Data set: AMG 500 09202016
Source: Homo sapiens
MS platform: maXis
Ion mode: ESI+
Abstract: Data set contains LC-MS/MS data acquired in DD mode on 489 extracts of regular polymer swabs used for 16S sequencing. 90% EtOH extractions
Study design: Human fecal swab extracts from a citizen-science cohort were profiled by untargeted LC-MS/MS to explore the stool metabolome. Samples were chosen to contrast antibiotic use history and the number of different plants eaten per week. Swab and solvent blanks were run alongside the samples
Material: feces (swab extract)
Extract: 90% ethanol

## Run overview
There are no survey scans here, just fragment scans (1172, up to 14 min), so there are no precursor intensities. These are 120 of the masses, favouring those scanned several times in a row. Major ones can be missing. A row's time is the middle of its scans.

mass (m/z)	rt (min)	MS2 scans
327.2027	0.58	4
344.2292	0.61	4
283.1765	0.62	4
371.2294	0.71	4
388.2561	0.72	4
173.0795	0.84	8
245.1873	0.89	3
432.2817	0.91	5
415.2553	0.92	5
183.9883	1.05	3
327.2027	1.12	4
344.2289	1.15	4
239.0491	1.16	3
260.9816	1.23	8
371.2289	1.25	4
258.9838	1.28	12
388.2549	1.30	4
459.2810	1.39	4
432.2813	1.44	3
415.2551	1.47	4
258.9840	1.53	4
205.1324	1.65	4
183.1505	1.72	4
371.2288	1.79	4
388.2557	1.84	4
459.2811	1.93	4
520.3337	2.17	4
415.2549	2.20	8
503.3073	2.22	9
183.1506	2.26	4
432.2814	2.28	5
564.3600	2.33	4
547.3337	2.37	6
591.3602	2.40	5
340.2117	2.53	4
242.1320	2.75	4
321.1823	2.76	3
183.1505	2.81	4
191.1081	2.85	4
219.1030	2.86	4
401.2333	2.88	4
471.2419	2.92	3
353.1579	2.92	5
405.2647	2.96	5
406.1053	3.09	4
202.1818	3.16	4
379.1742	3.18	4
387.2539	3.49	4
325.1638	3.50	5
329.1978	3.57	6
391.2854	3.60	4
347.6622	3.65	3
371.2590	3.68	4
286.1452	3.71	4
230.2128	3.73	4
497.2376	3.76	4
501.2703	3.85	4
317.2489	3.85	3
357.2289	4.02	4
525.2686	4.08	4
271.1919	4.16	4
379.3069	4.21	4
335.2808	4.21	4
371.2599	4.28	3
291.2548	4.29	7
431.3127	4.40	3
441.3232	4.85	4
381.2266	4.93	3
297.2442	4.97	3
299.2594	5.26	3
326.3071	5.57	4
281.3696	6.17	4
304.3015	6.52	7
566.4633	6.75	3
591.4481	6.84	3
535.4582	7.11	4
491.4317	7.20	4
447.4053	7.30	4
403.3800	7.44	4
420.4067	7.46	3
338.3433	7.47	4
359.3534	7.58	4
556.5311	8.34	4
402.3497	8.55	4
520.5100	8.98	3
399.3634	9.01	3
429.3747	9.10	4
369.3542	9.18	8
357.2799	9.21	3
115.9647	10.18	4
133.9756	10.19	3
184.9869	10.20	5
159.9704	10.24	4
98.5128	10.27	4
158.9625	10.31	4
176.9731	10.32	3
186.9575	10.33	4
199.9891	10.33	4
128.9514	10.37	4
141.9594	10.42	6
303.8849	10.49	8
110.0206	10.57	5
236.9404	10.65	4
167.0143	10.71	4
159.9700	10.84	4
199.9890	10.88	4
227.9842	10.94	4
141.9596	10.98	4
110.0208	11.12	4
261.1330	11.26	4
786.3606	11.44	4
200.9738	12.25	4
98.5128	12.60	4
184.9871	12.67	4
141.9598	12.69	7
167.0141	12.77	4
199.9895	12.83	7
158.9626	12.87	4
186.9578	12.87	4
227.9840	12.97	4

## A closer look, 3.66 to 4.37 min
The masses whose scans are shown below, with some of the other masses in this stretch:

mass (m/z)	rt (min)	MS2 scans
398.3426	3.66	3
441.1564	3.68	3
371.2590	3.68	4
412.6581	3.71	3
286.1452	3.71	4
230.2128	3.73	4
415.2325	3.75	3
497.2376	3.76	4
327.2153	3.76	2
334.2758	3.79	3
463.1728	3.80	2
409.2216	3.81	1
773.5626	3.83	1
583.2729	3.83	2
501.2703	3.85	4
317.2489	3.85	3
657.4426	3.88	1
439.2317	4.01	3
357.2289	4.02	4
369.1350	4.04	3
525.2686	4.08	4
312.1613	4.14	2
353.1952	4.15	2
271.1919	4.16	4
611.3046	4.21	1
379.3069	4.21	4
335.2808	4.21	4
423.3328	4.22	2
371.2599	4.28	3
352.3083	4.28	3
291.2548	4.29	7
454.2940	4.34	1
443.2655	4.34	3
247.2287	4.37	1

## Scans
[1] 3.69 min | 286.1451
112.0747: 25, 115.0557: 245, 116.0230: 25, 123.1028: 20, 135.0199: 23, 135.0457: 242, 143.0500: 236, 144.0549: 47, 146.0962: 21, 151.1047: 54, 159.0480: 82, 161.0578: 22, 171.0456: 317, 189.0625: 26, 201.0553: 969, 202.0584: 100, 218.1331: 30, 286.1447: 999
C17H19NO3, seen as [M+H]+. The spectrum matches Piperine, O=C(C=CC=Cc1ccc2c(c1)OCO2)N1CCCCC1 (MSI level 2). Class: Alkaloids and derivatives.
Fragment ions: 115.0557: C9H7+ | 135.0457: C8H7O2+ | 143.0500: C10H7O+ | 171.0456: C11H7O2+ | 201.0553: C12H9O3+ from *C(=O)C=CC=Cc1ccc2c(c1)OCO2 | 286.1447: precursor

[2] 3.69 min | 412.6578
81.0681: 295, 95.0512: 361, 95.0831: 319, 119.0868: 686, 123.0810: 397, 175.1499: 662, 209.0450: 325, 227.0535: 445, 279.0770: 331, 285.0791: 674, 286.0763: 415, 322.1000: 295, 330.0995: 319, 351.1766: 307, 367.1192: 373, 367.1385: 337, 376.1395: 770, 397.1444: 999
Fragments with one fitting formula: 119.0868 C9H11+.

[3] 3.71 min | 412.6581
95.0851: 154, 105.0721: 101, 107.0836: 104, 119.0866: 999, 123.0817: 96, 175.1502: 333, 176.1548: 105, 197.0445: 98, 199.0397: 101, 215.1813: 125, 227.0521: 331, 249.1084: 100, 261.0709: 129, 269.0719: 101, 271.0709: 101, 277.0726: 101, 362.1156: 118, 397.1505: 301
Fragments with one fitting formula: 123.0817 C8H11O+, 119.0866 C9H11+.

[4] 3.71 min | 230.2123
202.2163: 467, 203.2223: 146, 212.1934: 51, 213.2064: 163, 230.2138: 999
Ion C13H28NO2+, likely [M+H]+ of C13H27NO2; structure open.
Fragment ions: 202.2163: C12H28NO+ | 230.2138: precursor

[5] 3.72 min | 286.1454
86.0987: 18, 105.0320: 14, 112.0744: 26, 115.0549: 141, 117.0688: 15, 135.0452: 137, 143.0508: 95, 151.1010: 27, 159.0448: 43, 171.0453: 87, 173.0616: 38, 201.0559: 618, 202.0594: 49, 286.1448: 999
[M+H]+ of Piperine (C17H19NO3); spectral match. O=C(C=CC=Cc1ccc2c(c1)OCO2)N1CCCCC1 Regioisomers cannot be ruled out by MS2. (Alkaloids and derivatives).
Fragment ions: 115.0549: C9H7+ | 135.0452: C8H7O2+ | 143.0508: C10H7O+ | 159.0448: C10H7O2+ | 171.0453: C11H7O2+ | 173.0616: C11H9O2+ from *C=CC=Cc1ccc2c(c1)OCO2 | 201.0559: C12H9O3+ from *C(=O)C=CC=Cc1ccc2c(c1)OCO2 | 286.1448: precursor

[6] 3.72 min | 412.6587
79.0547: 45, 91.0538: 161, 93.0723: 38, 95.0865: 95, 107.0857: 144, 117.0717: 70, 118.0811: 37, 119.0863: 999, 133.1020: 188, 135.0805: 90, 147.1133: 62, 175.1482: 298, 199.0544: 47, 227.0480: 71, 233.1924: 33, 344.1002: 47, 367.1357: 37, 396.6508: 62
Fragments with one fitting formula: 133.1020 C10H13+, 119.0863 C9H11+, 107.0857 C8H11+, 95.0865 C7H11+.

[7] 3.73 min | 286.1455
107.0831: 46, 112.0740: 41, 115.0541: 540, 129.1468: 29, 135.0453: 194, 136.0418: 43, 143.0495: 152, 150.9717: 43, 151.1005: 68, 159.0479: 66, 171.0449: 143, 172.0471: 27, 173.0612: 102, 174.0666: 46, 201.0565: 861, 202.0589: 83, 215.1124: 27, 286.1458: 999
[M+H]+ of C17H19NO3. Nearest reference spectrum Piperine, O=C(C=CC=Cc1ccc2c(c1)OCO2)N1CCCCC1; the fit is partial, so an isomer is as likely.
Fragment ions: 115.0541: C9H7+ | 135.0453: C8H7O2+ | 143.0495: C10H7O+ | 171.0449: C11H7O2+ | 173.0612: C11H9O2+ | 201.0565: C12H9O3+ | 286.1458: precursor

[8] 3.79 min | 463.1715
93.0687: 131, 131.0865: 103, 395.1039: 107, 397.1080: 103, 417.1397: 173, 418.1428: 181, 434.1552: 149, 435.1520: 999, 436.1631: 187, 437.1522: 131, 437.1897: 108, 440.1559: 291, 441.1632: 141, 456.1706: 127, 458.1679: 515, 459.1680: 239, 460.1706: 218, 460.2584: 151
Losses from the precursor: HCN to 436.1631. Fragments with one fitting formula: 131.0865 C10H11+.

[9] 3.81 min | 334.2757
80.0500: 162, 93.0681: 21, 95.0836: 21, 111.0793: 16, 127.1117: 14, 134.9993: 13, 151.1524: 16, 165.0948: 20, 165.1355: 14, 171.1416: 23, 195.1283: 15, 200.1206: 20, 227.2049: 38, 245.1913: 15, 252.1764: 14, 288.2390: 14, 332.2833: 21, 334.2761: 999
Tentative composition C21H36NO2+.

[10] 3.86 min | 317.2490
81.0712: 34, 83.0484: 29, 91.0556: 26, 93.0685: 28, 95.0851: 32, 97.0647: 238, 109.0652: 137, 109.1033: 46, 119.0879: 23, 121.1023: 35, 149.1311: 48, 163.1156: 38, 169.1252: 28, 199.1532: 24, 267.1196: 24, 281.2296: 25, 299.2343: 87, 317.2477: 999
Ion formula C21H33O2+; adduct and structure open. Class: Steroids and steroid derivatives.
Fragment ions: 81.0712: C6H9+ | 83.0484: C5H7O+ | 91.0556: C7H7+ | 95.0851: C7H11+ | 97.0647: C6H9O+ | 109.0652: C7H9O+ | 121.1023: C9H13+ | 281.2296: C21H29+ | 317.2477: precursor
Ranked candidates for C21H32O2 [M+H]+: 20-hydroxypregn-4-en-3-one, CC(O)C1CCC2C3CCC4=CC(=O)CCC4(C)C3CCC12C 0.25 | Calusterone, CC1CC2=CC(=O)CCC2(C)C2CCC3(C)C(CCC3(C)O)C12 0.10 | Ethyltestosterone, CCC1(O)CCC2C3CCC4=CC(=O)CCC4(C)C3CCC21C 0.06 | CC1(C)CC(O)C2(C)CCC3C(CCC4=CC(=O)CCC43C)C12 0.05 | CCC12CCC3C(CCC4=CC(=O)CCC43C)C1CCC2(C)O 0.03 | something else 0.51

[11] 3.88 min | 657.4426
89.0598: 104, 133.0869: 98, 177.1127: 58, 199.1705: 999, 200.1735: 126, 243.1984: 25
[M+H]+ of C32H64O13, probably CCCCCCCCCC(=O)OCCOCCOCCOCCOCCOCCOCCOCCOCCOCCOCCO.
Fragment ions: 89.0598: C4H9O2+ from *CCOCCO | 133.0869: C6H13O3+ from *CCOCCOCCO | 177.1127: C8H17O4+ from *CCOCCOCCOCCO | 199.1705: C12H23O2+ from *CCOC(=O)CCCCCCCCC
Ranked candidates for C32H64O13 [M+H]+: CCCCCCCCCC(=O)OCCOCCOCCOCCOCCOCCOCCOCCOCCOCCOCCO 0.73 | something else 0.27

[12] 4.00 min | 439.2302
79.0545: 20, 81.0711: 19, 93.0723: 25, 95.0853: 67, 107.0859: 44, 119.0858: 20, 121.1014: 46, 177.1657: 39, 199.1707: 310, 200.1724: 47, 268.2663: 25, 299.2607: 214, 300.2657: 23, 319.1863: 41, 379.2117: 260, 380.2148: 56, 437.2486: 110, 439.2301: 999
Ion C21H36NaO8+, likely [M+Na]+ of C21H36O8; structure open. Class: Carboxylic acids and derivatives.
Fragment ions: 79.0545: C6H7+ | 81.0711: C6H9+ | 95.0853: C7H11+ | 107.0859: C8H11+ | 119.0858: C9H11+ | 121.1014: C9H13+ | 177.1657: C13H21+ | 199.1707: C12H23O2+ | 299.2607: C18H35O3+ | 379.2117: C19H32NaO6+ | 439.2301: precursor
Ranked candidates for C21H36O8 [M+Na]+: [(2S,3S,4R)-2,3,4-triacetyloxytridecyl] acetate, CCCCCCCCCC(OC(C)=O)C(OC(C)=O)C(COC(C)=O)OC(C)=O 0.16 | [7-acetyloxy-4,4-bis(3-acetyloxypropyl)heptyl] acetate, CC(=O)OCCCC(CCCOC(C)=O)(CCCOC(C)=O)CCCOC(C)=O 0.09 | something else 0.75

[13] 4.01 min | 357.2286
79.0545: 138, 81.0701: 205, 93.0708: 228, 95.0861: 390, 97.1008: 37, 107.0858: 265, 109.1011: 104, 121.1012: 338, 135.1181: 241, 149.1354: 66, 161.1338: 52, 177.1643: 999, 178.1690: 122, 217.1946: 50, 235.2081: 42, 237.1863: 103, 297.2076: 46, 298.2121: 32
Ion C19H33O6+, likely [M+H]+ of C19H32O6; structure open.
Fragment ions: 79.0545: C6H7+ | 81.0701: C6H9+ | 93.0708: C7H9+ | 95.0861: C7H11+ | 107.0858: C8H11+ | 109.1011: C8H13+ | 121.1012: C9H13+ | 135.1181: C10H15+ | 161.1338: C12H17+ | 177.1643: C13H21+ | 217.1946: C16H25+ | 235.2081: C16H27O+ | 237.1863: C15H25O2+ | 297.2076: C17H29O4+

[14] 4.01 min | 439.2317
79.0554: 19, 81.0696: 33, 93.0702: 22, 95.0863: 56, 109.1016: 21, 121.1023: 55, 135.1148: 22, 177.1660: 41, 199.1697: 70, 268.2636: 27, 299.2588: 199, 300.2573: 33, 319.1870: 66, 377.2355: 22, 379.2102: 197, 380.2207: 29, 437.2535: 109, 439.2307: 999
Ion C21H36NaO8+, likely [M+Na]+ of C21H36O8; structure open.
Fragment ions: 79.0554: C6H7+ | 81.0696: C6H9+ | 93.0702: C7H9+ | 95.0863: C7H11+ | 109.1016: C8H13+ | 121.1023: C9H13+ | 199.1697: C12H23O2+ | 299.2588: C18H35O3+ | 319.1870: C17H28NaO4+ | 379.2102: C19H32NaO6+ | 439.2307: precursor

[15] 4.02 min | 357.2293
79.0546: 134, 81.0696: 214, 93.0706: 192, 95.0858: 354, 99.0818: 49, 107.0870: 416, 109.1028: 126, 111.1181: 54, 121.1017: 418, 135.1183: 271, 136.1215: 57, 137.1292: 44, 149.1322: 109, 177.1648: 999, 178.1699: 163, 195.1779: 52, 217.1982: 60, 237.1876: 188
Ion C19H33O6+, likely [M+H]+ of C19H32O6; structure open.
Fragment ions: 79.0546: C6H7+ | 81.0696: C6H9+ | 93.0706: C7H9+ | 95.0858: C7H11+ | 99.0818: C6H11O+ | 107.0870: C8H11+ | 109.1028: C8H13+ | 111.1181: C8H15+ | 121.1017: C9H13+ | 135.1183: C10H15+ | 149.1322: C11H17+ | 177.1648: C13H21+ | 237.1876: C15H25O2+

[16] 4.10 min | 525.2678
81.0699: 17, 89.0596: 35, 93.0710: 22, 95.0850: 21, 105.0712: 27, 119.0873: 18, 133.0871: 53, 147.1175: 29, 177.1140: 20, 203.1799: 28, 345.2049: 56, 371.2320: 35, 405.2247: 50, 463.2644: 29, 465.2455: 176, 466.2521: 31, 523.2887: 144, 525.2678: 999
Losses from the precursor: C2H4O2 to 465.2455, C6H12O6 to 345.2049. Fragments with one fitting formula: 147.1175 C11H15+, 133.0871 C6H13O3+, 119.0873 C9H11+, 105.0712 C8H9+, 93.0710 C7H9+, 89.0596 C4H9O2+, 81.0699 C6H9+. Possible markers: 133.0871 (polyethylene glycol unit), 89.0596 (polyethylene glycol unit).

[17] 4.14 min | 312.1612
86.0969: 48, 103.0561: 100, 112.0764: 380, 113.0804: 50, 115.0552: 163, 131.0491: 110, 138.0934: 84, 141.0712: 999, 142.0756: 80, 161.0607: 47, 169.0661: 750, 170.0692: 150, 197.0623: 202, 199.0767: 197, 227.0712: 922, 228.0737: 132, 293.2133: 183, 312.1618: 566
[M+H]+ of C19H21NO3; best candidate, uncertain: Piperettine, O=C(C=CC=CC=Cc1ccc2c(c1)OCO2)N1CCCCC1. Class: Benzodioxoles.
Fragment ions: 86.0969: C5H12N+ | 112.0764: C6H10NO+ | 115.0552: C9H7+ | 131.0491: C9H7O+ | 141.0712: C11H9+ | 161.0607: C10H9O2+ | 169.0661: C12H9O+ | 199.0767: C13H11O2+ | 227.0712: C14H11O3+ | 312.1618: precursor
Ranked candidates for C19H21NO3 [M+H]+: Piperettine, O=C(C=CC=CC=Cc1ccc2c(c1)OCO2)N1CCCCC1 0.69 | something else 0.31

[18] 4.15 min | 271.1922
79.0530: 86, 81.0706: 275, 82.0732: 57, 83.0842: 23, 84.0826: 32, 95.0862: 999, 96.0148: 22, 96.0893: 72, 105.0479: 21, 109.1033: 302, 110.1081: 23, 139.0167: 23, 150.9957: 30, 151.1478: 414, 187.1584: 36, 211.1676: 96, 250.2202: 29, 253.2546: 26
Tentative composition C15H27O4+. This scan alone may not settle the call.
Fragment ions: 81.0706: C6H9+ | 95.0862: C7H11+ | 151.1478: C11H19+

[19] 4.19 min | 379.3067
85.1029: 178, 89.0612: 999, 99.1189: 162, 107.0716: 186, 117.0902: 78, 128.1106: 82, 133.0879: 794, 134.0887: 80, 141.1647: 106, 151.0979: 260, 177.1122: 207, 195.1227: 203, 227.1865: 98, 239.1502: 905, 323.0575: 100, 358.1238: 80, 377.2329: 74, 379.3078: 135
Ion C20H43O6+, likely [M+H]+ of C20H42O6; structure open. This scan alone may not settle the call.
Fragment ions: 89.0612: C4H9O2+ | 107.0716: C4H11O3+ | 141.1647: C10H21+ | 151.0979: C6H15O4+ | 177.1122: C8H17O4+ | 195.1227: C8H19O5+ | 239.1502: C10H23O6+ | 379.3078: precursor
Ranked candidates for C20H42O6 [M+H]+: 2-[2-[2-[2-(2-decoxyethoxy)ethoxy]ethoxy]ethoxy]ethanol, CCCCCCCCCCOCCOCCOCCOCCOCCO 0.25 | CC(C)CCCCCCCOCCOCCOCCOCCOCCO 0.07 | CCCCCCC(C)CCOCCOCCOCCOCCOCCO 0.05 | CCCCCCCCC(C)OCCOCCOCCOCCOCCO 0.03 | something else 0.60

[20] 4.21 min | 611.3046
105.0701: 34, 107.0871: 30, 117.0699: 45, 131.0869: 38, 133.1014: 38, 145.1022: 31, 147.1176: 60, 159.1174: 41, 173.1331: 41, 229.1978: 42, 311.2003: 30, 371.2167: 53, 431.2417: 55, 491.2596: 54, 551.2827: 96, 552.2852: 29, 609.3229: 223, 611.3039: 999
Losses from the precursor: C2H4O2 to 551.2827, C6H12O6 to 431.2417. Fragments with one fitting formula: 173.1331 C13H17+, 159.1174 C12H15+, 147.1176 C11H15+, 145.1022 C11H13+, 133.1014 C10H13+, 131.0869 C10H11+, 117.0699 C9H9+, 107.0871 C8H11+, 105.0701 C8H9+.

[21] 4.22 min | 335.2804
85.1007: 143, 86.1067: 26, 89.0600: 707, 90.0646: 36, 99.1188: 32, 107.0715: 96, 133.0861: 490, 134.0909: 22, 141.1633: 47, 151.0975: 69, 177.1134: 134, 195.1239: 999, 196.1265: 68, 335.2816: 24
[M+H]+ of C18H38O5; a weak lead is 2-[2-[2-(2-decoxyethoxy)ethoxy]ethoxy]ethanol, CCCCCCCCCCOCCOCCOCCOCCO or something close to it. Class: Organooxygen compounds.
Fragment ions: 85.1007: C6H13+ | 107.0715: C4H11O3+ | 141.1633: C10H21+ | 151.0975: C6H15O4+ | 195.1239: C8H19O5+ | 335.2816: precursor

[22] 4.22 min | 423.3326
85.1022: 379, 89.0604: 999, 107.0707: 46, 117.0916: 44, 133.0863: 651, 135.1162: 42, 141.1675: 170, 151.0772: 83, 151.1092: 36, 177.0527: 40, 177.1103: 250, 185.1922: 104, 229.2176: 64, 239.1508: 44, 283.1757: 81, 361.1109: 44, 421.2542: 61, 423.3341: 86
[M+H]+ of C22H46O7; a weak lead is CCCCCCCCCCOCCOCCOCCOCCOCCOCCO or something close to it. Class: Organooxygen compounds.
Fragment ions: 85.1022: C6H13+ | 89.0604: C4H9O2+ | 107.0707: C4H11O3+ | 117.0916: C6H13O2+ | 133.0863: C6H13O3+ | 135.1162: C10H15+ | 151.0772: C9H11O2+ | 185.1922: C12H25O+ | 229.2176: C14H29O2+ | 239.1508: C10H23O6+ | 283.1757: C12H27O7+ | 423.3341: precursor

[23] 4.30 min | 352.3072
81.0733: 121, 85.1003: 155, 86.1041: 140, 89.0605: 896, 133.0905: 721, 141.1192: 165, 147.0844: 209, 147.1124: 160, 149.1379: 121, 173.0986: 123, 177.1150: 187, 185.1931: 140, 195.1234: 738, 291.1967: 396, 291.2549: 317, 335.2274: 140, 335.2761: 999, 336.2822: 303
Elutes with scan 21, and together they fit one molecule, C18H38O5, as [M+H]+ there and [M+NH4]+ here. So this ion is probably C18H42NO5+.

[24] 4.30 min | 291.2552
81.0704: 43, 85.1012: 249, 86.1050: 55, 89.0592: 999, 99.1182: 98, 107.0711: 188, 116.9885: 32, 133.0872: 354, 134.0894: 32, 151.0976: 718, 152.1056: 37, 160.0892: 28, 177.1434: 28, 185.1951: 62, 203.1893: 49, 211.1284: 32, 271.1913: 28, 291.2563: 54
Ion C16H35O4+, likely [M+H]+ of C16H34O4; structure open. Class: Organooxygen compounds.
Fragment ions: 81.0704: C6H9+ | 85.1012: C6H13+ | 99.1182: C7H15+ | 107.0711: C4H11O3+ | 151.0976: C6H15O4+ | 291.2563: precursor

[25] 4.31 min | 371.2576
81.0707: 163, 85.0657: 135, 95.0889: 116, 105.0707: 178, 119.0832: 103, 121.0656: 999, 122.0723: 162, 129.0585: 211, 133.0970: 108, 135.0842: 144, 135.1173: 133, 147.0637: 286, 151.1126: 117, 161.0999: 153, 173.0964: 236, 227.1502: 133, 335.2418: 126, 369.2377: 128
Tentative composition C24H35O3+.
Fragment ions: 81.0707: C6H9+ | 85.0657: C5H9O+ | 105.0707: C8H9+ | 121.0656: C8H9O+ | 122.0723: C8H10O+• | 135.1173: C10H15+ | 151.1126: C10H15O+ | 173.0964: C12H13O+

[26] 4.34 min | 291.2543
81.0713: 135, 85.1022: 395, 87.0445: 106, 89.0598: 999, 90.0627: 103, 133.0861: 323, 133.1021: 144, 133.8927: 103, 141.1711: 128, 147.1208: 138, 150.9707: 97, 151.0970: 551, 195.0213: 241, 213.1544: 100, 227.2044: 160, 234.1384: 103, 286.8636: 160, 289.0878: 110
Ion C16H35O4+, likely [M+H]+ of C16H34O4; structure open. Class: Organooxygen compounds.
Fragment ions: 81.0713: C6H9+ | 85.1022: C6H13+ | 87.0445: C4H7O2+ | 133.1021: C10H13+ | 151.0970: C6H15O4+
Ranked candidates for C16H34O4 [M+H]+: 2-[2-(2-decoxyethoxy)ethoxy]ethanol, CCCCCCCCCCOCCOCCOCCO 0.49 | 2-[2-[2-(3-methylnonoxy)ethoxy]ethoxy]ethanol, CCCCCCC(C)CCOCCOCCOCCO 0.04 | something else 0.47

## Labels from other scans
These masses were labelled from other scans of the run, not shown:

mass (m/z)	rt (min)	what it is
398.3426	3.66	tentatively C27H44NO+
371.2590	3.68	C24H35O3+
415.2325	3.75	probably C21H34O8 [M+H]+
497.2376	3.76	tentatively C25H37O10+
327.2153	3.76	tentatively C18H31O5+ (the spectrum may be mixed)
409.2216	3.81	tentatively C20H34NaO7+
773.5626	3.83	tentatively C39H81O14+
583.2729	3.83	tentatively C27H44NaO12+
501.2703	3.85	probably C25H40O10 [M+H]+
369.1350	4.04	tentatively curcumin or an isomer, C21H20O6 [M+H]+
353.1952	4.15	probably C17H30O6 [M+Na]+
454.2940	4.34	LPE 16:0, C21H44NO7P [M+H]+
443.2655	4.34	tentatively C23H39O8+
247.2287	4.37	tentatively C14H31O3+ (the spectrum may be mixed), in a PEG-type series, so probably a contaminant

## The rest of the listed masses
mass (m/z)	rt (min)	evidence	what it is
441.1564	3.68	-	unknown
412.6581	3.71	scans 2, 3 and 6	unknown
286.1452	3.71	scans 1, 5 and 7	putatively Piperine, C17H19NO3 [M+H]+
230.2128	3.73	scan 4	probably C13H27NO2 [M+H]+
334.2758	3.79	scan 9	tentatively C21H36NO2+
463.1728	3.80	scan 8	unknown
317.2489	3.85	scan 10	C21H33O2+
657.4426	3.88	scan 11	likely CCCCCCCCCC(=O)OCCOCCOCCOCCOCCOCCOCCOCCOCCOCCOCCO, C32H64O13 [M+H]+, usually a lab contaminant
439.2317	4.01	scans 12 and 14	probably C21H36O8 [M+Na]+
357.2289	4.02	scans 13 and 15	probably C19H32O6 [M+H]+
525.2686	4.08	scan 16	unknown
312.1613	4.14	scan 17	tentatively Piperettine, C19H21NO3 [M+H]+
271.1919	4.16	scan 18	tentatively C15H27O4+
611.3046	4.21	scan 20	unknown
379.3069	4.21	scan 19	probably C20H42O6 [M+H]+, in a PEG-type series, so probably a contaminant
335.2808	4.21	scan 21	tentatively 2-[2-[2-(2-decoxyethoxy)ethoxy]ethoxy]ethanol or an isomer, C18H38O5 [M+H]+, usually a lab contaminant
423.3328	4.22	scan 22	tentatively CCCCCCCCCCOCCOCCOCCOCCOCCOCCO or an isomer, C22H46O7 [M+H]+, usually a lab contaminant
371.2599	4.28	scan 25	tentatively C24H35O3+
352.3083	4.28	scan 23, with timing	probably [M+NH4]+ of the molecule that gives 335.2808 (C18H38O5), usually a lab contaminant
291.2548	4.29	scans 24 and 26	probably C16H34O4 [M+H]+, in a PEG-type series, so probably a contaminant

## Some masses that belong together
- At 4.21 min, 2 masses probably come from one molecule, tentatively 2-[2-[2-(2-decoxyethoxy)ethoxy]ethoxy]ethanol or an isomer (C18H38O5), usually a lab contaminant: 335.2808 [M+H]+ and 352.3083 [M+NH4]+.